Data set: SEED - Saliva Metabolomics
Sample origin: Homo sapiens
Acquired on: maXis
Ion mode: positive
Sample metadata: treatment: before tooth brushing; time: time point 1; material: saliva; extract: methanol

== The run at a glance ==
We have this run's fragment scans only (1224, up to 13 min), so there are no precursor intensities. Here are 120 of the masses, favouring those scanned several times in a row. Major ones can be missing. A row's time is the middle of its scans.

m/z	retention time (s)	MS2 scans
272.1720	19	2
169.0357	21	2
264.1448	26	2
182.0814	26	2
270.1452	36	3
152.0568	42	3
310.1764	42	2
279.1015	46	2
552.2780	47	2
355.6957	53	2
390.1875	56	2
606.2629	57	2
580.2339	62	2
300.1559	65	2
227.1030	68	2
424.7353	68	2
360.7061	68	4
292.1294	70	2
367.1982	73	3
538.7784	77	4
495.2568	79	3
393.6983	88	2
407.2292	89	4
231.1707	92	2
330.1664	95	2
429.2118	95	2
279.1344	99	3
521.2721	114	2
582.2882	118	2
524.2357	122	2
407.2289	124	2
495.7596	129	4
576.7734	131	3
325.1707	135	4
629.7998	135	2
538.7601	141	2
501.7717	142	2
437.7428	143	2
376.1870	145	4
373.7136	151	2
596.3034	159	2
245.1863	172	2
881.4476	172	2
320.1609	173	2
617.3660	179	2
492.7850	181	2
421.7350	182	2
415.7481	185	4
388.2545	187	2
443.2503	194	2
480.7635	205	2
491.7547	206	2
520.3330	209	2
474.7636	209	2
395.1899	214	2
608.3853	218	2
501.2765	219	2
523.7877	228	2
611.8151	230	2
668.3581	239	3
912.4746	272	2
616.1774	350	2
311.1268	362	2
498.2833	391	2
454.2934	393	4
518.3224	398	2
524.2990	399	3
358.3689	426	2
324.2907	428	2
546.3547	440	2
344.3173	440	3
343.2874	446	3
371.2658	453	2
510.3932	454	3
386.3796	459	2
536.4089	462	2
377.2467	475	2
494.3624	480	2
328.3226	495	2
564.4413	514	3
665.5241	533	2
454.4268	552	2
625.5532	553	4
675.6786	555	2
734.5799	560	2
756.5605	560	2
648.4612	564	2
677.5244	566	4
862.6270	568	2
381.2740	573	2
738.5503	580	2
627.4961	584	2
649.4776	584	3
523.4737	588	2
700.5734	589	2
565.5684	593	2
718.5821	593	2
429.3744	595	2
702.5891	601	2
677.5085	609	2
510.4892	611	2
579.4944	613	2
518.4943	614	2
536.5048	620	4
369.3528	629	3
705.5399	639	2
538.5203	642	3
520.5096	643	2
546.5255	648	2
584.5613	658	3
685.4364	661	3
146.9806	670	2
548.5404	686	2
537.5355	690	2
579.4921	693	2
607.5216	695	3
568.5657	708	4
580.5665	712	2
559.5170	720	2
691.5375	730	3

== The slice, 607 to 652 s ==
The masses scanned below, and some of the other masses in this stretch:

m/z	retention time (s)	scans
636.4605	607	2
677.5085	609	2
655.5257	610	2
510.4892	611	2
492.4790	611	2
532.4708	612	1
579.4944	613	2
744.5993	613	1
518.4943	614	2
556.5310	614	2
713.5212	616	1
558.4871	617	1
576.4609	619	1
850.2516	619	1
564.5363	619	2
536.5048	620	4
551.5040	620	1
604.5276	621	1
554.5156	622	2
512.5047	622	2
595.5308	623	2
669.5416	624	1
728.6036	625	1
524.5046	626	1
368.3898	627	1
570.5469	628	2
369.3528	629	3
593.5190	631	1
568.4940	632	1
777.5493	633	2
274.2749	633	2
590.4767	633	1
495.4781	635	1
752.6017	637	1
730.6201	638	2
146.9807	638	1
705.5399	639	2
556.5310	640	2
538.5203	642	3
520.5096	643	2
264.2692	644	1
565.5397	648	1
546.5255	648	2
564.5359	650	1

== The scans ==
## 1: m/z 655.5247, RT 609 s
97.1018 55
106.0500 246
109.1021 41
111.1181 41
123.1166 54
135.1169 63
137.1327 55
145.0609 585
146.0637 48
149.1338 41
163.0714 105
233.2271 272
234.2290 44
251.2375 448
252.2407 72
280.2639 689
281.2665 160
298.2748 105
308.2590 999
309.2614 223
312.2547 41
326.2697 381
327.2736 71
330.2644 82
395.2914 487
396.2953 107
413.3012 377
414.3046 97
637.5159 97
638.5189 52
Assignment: C37H71N2O7+; most likely C37H70N2O7 as [M+H]+. No structure assigned. Likely class: Carboxylic acids and derivatives.
Peak formulas, by exact mass:
- 637.5159 C37H69N2O6+ (loss of H2O)
- 413.3012 C22H41N2O5+
- 395.2914 C22H39N2O4+
- 330.2644 C18H36NO4+
- 326.2697 C19H36NO3+
- 312.2547 C18H34NO3+
- 308.2590 C19H34NO2+
- 298.2748 C18H36NO2+
- 280.2639 C18H34NO+
- 251.2375 C17H31O+
- 233.2271 C17H29+
- 163.0714 C5H11N2O4+
- 149.1338 C11H17+
- 145.0609 C5H9N2O3+
- 137.1327 C10H17+
- 135.1169 C10H15+
- 123.1166 C9H15+
- 111.1181 C8H15+
- 109.1021 C8H13+
- 106.0500 C3H8NO3+
- 97.1018 C7H13+
Candidates for C37H70N2O7 [M+H]+, with the chance of each:
- CC(C)CCCCCCCCCCCC(=O)OC(CCCCCCCCCCCC(C)C)CC(=O)NCC(=O)NC(CO)C(=O)O 0.49
- NAGlySer 15:0/17:0, CCCCCCCCCCCCCCC(=O)OC(CCCCCCCC)CCCCCCCC(=O)NCC(=O)NC(CO)C(=O)O 0.05
- something else 0.46

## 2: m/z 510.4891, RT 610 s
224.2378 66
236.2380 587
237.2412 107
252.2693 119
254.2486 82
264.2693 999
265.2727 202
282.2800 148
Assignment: Cer 32:1;O2, C32H63NO3, [M+H]+; ceramide by its class-specific fragments.
Peak formulas, by exact mass:
- 282.2800 C18H36NO+
- 264.2693 C18H34N+
- 254.2486 C16H32NO+
- 252.2693 C17H34N+
- 236.2380 C16H30N+
- 224.2378 C15H30N+

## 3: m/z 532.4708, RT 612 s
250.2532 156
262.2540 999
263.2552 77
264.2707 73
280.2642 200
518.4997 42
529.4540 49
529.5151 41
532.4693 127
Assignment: Comes out with scan 2, and the two masses fit one molecule, C32H63NO3, as [M+H]+ there and [M+Na]+ here. A weak lead: Cer 32:1;O2, C32H63NO3, [M+Na]+. This ion alone may not settle the call.
Peak formulas, by exact mass:
- 532.4693 C32H63NNaO3+ (precursor)
- 280.2642 C18H34NO+
- 264.2707 C18H34N+
- 262.2540 C18H32N+
- 250.2532 C17H32N+

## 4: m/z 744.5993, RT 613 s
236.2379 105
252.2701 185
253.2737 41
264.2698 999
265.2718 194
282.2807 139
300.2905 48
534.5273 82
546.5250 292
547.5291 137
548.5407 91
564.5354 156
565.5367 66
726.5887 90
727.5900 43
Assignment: A weak lead: HexCer 36:1;O3, C42H81NO9, [M+H]+.
Peak formulas, by exact mass:
- 726.5887 C42H80NO8+ (loss of H2O)
- 564.5354 C36H70NO3+
- 548.5407 C36H70NO2+
- 546.5250 C36H68NO2+
- 534.5273 C35H68NO2+
- 300.2905 C18H38NO2+
- 282.2807 C18H36NO+
- 264.2698 C18H34N+
- 252.2701 C17H34N+
- 236.2379 C16H30N+

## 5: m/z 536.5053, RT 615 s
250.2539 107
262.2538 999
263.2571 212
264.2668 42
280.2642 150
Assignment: A weak lead: Cer 34:2;O2, C34H65NO3, [M+H]+.
Peak formulas, by exact mass:
- 280.2642 C18H34NO+
- 262.2538 C18H32N+
- 250.2539 C17H32N+

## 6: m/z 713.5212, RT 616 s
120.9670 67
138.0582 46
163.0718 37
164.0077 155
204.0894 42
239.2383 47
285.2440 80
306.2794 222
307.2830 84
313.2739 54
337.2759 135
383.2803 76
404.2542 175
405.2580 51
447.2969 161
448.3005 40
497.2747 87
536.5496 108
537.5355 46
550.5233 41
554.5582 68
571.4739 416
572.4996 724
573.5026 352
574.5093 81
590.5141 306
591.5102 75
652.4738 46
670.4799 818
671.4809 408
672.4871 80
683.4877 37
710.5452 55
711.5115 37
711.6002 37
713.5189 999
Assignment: A weak lead: PE-Cer 35:1;O3, C37H75N2O7P, [M+Na]+.
Peak formulas, by exact mass:
- 713.5189 C37H75N2NaO7P+ (precursor)
- 670.4799 C35H70NNaO7P+ (loss of C2H5N)
- 590.5141 C35H69NNaO4+
- 537.5355 C34H69N2O2+
- 447.2969 C20H45N2NaO5P+
- 404.2542 C18H40NNaO5P+
- 313.2739 C19H37O3+
- 306.2794 C20H36NO+
- 239.2383 C16H31O+
- 163.0718 C5H11N2O4+

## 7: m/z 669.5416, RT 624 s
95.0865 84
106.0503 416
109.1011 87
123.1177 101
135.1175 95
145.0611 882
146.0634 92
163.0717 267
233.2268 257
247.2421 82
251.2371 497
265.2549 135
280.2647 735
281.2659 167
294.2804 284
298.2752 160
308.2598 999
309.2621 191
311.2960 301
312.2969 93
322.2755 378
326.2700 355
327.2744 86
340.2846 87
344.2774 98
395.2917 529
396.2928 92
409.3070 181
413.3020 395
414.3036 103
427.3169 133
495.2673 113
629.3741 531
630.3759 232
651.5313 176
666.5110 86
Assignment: C38H73N2O7+; most likely C38H72N2O7 as [M+H]+. No structure assigned. Likely class: Carboxylic acids and derivatives.
Peak formulas, by exact mass:
- 651.5313 C38H71N2O6+ (loss of H2O)
- 427.3169 C23H43N2O5+
- 413.3020 C22H41N2O5+
- 409.3070 C23H41N2O4+
- 395.2917 C22H39N2O4+
- 340.2846 C20H38NO3+
- 326.2700 C19H36NO3+
- 322.2755 C20H36NO2+
- 311.2960 C20H39O2+
- 308.2598 C19H34NO2+
- 298.2752 C18H36NO2+
- 294.2804 C19H36NO+
- 280.2647 C18H34NO+
- 251.2371 C17H31O+
- 247.2421 C18H31+
- 233.2268 C17H29+
- 163.0717 C5H11N2O4+
- 145.0611 C5H9N2O3+
- 135.1175 C10H15+
- 123.1177 C9H15+
- 109.1011 C8H13+
- 106.0503 C3H8NO3+
- 95.0865 C7H11+
Candidates for C38H72N2O7 [M+H]+, with the chance of each:
- CCCCCCCCCCCCCCCC(=O)OC(CCCCCCCC)CCCCCCCC(=O)NCC(=O)NC(CO)C(=O)O 0.20
- CC(C)CCCCCCCCCCCCC(=O)OC(CCCCCCCCCCCC(C)C)CC(=O)NCC(=O)NC(CO)C(=O)O (in silico) 0.11
- CCCCCCCCCCCCCCC(=O)OC(CCCCCCCCC)CCCCCCCC(=O)NCC(=O)NC(CO)C(=O)O 0.06
- something else 0.63

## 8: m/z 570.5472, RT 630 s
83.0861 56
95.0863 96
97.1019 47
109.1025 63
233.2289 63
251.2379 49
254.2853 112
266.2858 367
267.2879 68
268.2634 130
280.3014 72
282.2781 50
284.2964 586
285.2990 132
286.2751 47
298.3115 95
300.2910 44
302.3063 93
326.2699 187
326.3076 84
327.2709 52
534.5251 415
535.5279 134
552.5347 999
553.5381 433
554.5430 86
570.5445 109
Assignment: A weak lead: Cer 35:0;O3, C35H71NO4, [M+H]+.
Peak formulas, by exact mass:
- 570.5445 C35H72NO4+ (precursor)
- 552.5347 C35H70NO3+ (loss of H2O)
- 534.5251 C35H68NO2+ (loss of 2 H2O)
- 326.3076 C20H40NO2+
- 302.3063 C18H40NO2+
- 300.2910 C18H38NO2+
- 298.3115 C19H40NO+
- 286.2751 C17H36NO2+
- 284.2964 C18H38NO+
- 280.3014 C19H38N+
- 268.2634 C17H34NO+
- 266.2858 C18H36N+
- 254.2853 C17H36N+
- 251.2379 C17H31O+
- 109.1025 C8H13+
- 97.1019 C7H13+
- 95.0863 C7H11+
- 83.0861 C6H11+

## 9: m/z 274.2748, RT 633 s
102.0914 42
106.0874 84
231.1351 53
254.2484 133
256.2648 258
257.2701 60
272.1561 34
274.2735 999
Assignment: Tentatively Lauryldiethanolamine, CCCCCCCCCCCCN(CCO)CCO or a related isomer (C16H35NO2, [M+H]+).
Peak formulas, by exact mass:
- 274.2735 C16H36NO2+ (precursor)
- 256.2648 C16H34NO+ (loss of H2O)
- 106.0874 C4H12NO2+
- 102.0914 C5H12NO+
Candidates, with the chance of each:
- Lauryldiethanolamine, CCCCCCCCCCCCN(CCO)CCO as [M+H]+ 0.33
- Palmitic acid, CCCCCCCCCCCCCCCC(=O)O as [M+NH4]+ 0.03
- something else 0.64

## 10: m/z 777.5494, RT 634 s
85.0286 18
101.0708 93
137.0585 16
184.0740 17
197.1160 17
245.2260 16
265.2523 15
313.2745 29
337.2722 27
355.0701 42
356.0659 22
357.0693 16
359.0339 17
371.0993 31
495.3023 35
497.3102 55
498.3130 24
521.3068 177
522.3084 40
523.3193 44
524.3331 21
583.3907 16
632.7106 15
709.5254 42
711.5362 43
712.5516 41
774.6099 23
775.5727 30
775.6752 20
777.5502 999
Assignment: Tentative composition C40H77N2O12+.
Peak formulas, by exact mass:
- 777.5502 C40H77N2O12+ (precursor)
- 711.5362 C36H75N2O11+ (loss of C4H2O)
- 709.5254 C36H73N2O11+ (loss of C4H4O)
- 521.3068 C24H45N2O10+
- 497.3102 C22H45N2O10+
- 371.0993 C16H19O10+
- 337.2722 C16H37N2O5+
- 313.2745 C19H37O3+
- 101.0708 C4H9N2O+
- 85.0286 C4H5O2+

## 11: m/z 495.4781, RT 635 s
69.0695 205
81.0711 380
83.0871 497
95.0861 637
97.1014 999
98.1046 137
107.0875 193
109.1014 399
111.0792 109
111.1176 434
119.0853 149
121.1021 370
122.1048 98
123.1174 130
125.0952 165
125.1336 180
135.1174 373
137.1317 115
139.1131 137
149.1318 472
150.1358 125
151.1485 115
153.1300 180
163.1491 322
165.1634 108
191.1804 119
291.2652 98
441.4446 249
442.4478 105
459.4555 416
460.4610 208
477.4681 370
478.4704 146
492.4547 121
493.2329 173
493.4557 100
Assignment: A weak lead: FA 32:1;O, C32H62O3, [M+H]+.
Peak formulas, by exact mass:
- 477.4681 C32H61O2+ (loss of H2O)
- 191.1804 C14H23+
- 165.1634 C12H21+
- 163.1491 C12H19+
- 151.1485 C11H19+
- 139.1131 C9H15O+
- 135.1174 C10H15+
- 125.1336 C9H17+
- 123.1174 C9H15+
- 121.1021 C9H13+
- 119.0853 C9H11+
- 111.1176 C8H15+
- 109.1014 C8H13+
- 97.1014 C7H13+
- 95.0861 C7H11+
- 81.0711 C6H9+
- 69.0695 C5H9+

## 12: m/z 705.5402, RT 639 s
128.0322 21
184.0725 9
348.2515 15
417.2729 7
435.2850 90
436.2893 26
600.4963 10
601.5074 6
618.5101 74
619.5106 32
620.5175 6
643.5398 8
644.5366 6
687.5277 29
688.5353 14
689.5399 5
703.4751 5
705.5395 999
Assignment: C39H74N2NaO7+; most likely C39H74N2O7 as [M+Na]+. No structure assigned. Likely class: Carboxylic acids and derivatives.
Peak formulas, by exact mass:
- 705.5395 C39H74N2NaO7+ (precursor)
- 687.5277 C39H72N2NaO6+ (loss of H2O)
- 643.5398 C38H72N2NaO4+ (loss of CH2O3)
- 601.5074 C35H69O7+
- 600.4963 C36H67NNaO4+
- 435.2850 C22H40N2NaO5+
- 417.2729 C22H38N2NaO4+
- 348.2515 C19H35NNaO3+
- 128.0322 C3H7NNaO3+
Candidates for C39H74N2O7 [M+Na]+, with the chance of each:
- CC(C)CCCCCCCCCCCCCC(=O)OC(CCCCCCCCCCCC(C)C)CC(=O)NCC(=O)NC(CO)C(=O)O 0.28
- CCCCCCCCCCCCCCCCC(=O)OC(CCCCCCCC)CCCCCCCC(=O)NCC(=O)NC(CO)C(=O)O 0.21
- something else 0.51

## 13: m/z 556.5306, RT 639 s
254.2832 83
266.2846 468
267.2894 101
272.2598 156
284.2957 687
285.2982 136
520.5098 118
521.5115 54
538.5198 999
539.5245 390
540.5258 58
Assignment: Probably Cer 34:0;O3, C34H69NO4, as [M+H]+.
Peak formulas, by exact mass:
- 538.5198 C34H68NO3+ (loss of H2O)
- 520.5098 C34H66NO2+ (loss of 2 H2O)
- 284.2957 C18H38NO+
- 272.2598 C16H34NO2+
- 266.2846 C18H36N+

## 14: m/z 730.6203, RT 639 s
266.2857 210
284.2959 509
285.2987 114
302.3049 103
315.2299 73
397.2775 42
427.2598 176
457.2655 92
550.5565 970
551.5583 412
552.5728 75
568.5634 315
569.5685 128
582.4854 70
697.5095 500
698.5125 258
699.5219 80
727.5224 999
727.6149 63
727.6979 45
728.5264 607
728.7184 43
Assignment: Composition C42H84NO8+; not identified further.

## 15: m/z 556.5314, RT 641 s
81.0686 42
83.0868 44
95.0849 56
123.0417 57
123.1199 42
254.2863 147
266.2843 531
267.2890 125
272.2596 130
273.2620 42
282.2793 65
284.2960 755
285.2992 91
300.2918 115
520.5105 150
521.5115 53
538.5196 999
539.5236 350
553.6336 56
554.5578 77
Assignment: C34H70NO4+; most likely C34H69NO4 as [M+H]+. No structure assigned. Likely class: Sphingolipids.
Peak formulas, by exact mass:
- 538.5196 C34H68NO3+ (loss of H2O)
- 520.5105 C34H66NO2+ (loss of 2 H2O)
- 300.2918 C18H38NO2+
- 284.2960 C18H38NO+
- 282.2793 C18H36NO+
- 272.2596 C16H34NO2+
- 266.2843 C18H36N+
- 83.0868 C6H11+

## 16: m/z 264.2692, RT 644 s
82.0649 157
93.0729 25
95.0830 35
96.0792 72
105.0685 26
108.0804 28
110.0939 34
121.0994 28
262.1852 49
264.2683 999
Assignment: Tentative composition C18H34N+. A better scan would help confirm this.

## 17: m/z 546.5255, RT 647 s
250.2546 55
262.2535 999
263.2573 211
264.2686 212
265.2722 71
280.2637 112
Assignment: A weak lead: Cer 36:2;O2, C36H69NO3, [M+H-H2O]+.
Peak formulas, by exact mass:
- 280.2637 C18H34NO+
- 264.2686 C18H34N+
- 262.2535 C18H32N+
- 250.2546 C17H32N+

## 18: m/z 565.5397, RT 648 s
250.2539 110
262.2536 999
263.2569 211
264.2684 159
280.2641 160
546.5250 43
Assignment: Probably Cer 36:2;O2, C36H69NO3, as [M+H]+. What was isolated is the M+1 isotope of that ion.

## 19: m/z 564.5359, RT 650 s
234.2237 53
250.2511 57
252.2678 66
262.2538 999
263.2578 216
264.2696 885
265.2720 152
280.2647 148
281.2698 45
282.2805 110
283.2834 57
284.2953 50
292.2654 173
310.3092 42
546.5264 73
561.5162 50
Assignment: Elutes with scan 17, and the two masses fit one molecule, C36H69NO3, as [M+H-H2O]+ there and [M+H]+ here. Lipid: Cer 36:2;O2 (C36H69NO3, [M+H]+).
Peak formulas, by exact mass:
- 546.5264 C36H68NO2+ (loss of H2O)
- 292.2654 C19H34NO+
- 284.2953 C18H38NO+
- 282.2805 C18H36NO+
- 280.2647 C18H34NO+
- 264.2696 C18H34N+
- 262.2538 C18H32N+

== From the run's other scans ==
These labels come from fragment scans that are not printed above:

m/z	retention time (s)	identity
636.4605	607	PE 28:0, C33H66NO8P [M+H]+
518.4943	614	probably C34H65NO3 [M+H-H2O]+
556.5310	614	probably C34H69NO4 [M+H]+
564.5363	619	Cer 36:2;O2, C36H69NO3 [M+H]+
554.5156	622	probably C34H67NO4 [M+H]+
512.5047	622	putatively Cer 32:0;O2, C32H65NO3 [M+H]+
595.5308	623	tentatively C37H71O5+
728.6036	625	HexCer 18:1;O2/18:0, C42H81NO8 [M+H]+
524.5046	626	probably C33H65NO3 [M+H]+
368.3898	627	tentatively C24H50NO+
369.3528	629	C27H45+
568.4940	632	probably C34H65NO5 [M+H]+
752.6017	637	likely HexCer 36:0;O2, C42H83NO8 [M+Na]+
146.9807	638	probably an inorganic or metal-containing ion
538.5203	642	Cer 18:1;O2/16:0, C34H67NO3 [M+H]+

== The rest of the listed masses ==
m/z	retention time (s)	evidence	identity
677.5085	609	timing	probably [M+Na]+ of the molecule that gives 655.5257 (C37H70N2O7)
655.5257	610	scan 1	probably C37H70N2O7 [M+H]+
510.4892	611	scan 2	Cer 32:1;O2, C32H63NO3 [M+H]+
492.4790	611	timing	probably [M+H-H2O]+ of the molecule that gives 510.4892 (Cer 32:1;O2)
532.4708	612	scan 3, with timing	probably [M+Na]+ of the molecule that gives 510.4892 (Cer 32:1;O2)
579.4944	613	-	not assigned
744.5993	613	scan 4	tentatively HexCer 36:1;O3, C42H81NO9 [M+H]+
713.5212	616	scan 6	tentatively PE-Cer 35:1;O3, C37H75N2O7P [M+Na]+
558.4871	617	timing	probably [M+Na]+ of the molecule that gives 536.5048 (tentatively Cer 34:2;O2)
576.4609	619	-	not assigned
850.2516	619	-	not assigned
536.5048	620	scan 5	tentatively Cer 34:2;O2, C34H65NO3 [M+H]+
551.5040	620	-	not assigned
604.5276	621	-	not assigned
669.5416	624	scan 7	probably C38H72N2O7 [M+H]+
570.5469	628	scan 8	tentatively Cer 35:0;O3, C35H71NO4 [M+H]+
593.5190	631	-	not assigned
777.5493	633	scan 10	tentatively C40H77N2O12+
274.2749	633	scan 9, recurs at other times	tentatively Lauryldiethanolamine or an isomer, C16H35NO2 [M+H]+, usually a lab contaminant (perhaps background, or a peak's tail)
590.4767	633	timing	probably [M+Na]+ of the molecule that gives 568.4940 (C34H65NO5)
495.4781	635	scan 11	tentatively FA 32:1;O, C32H62O3 [M+H]+
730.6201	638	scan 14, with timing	probably [M+H]+ of the molecule that gives 752.6017 (likely HexCer 36:0;O2)
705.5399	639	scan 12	probably C39H74N2O7 [M+Na]+
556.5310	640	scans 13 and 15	likely Cer 34:0;O3, C34H69NO4 [M+H]+
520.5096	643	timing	probably [M+H-H2O]+ of the molecule that gives 538.5203 (Cer 18:1;O2/16:0)
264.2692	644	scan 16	tentatively C18H34N+
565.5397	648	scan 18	perhaps an isotope peak of C36H70NO3+
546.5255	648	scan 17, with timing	probably [M+H-H2O]+ of the molecule that gives 564.5359 (Cer 36:2;O2)
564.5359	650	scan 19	Cer 36:2;O2, C36H69NO3 [M+H]+

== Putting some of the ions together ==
- At 610 s, 2 masses probably come from one molecule, C37H70N2O7: 655.5257 [M+H]+ and 677.5085 [M+Na]+.
- At 611 s, 3 masses probably come from one molecule, Cer 32:1;O2 (C32H63NO3): 510.4892 [M+H]+, 532.4708 [M+Na]+ and 492.4790 [M+H-H2O]+.
- At 620 s, 2 masses probably come from one molecule, tentatively Cer 34:2;O2 (C34H65NO3): 536.5048 [M+H]+ and 558.4871 [M+Na]+.
- At 632 s, 2 masses probably come from one molecule, C34H65NO5: 568.4940 [M+H]+ and 590.4767 [M+Na]+.
- At 637 s, 2 masses probably come from one molecule, likely HexCer 36:0;O2 (C42H83NO8): 752.6017 [M+Na]+ and 730.6201 [M+H]+.
- At 642 s, 2 masses probably come from one molecule, Cer 18:1;O2/16:0 (C34H67NO3): 538.5203 [M+H]+ and 520.5096 [M+H-H2O]+.
- At 650 s, 2 masses probably come from one molecule, Cer 36:2;O2 (C36H69NO3): 564.5359 [M+H]+ and 546.5255 [M+H-H2O]+.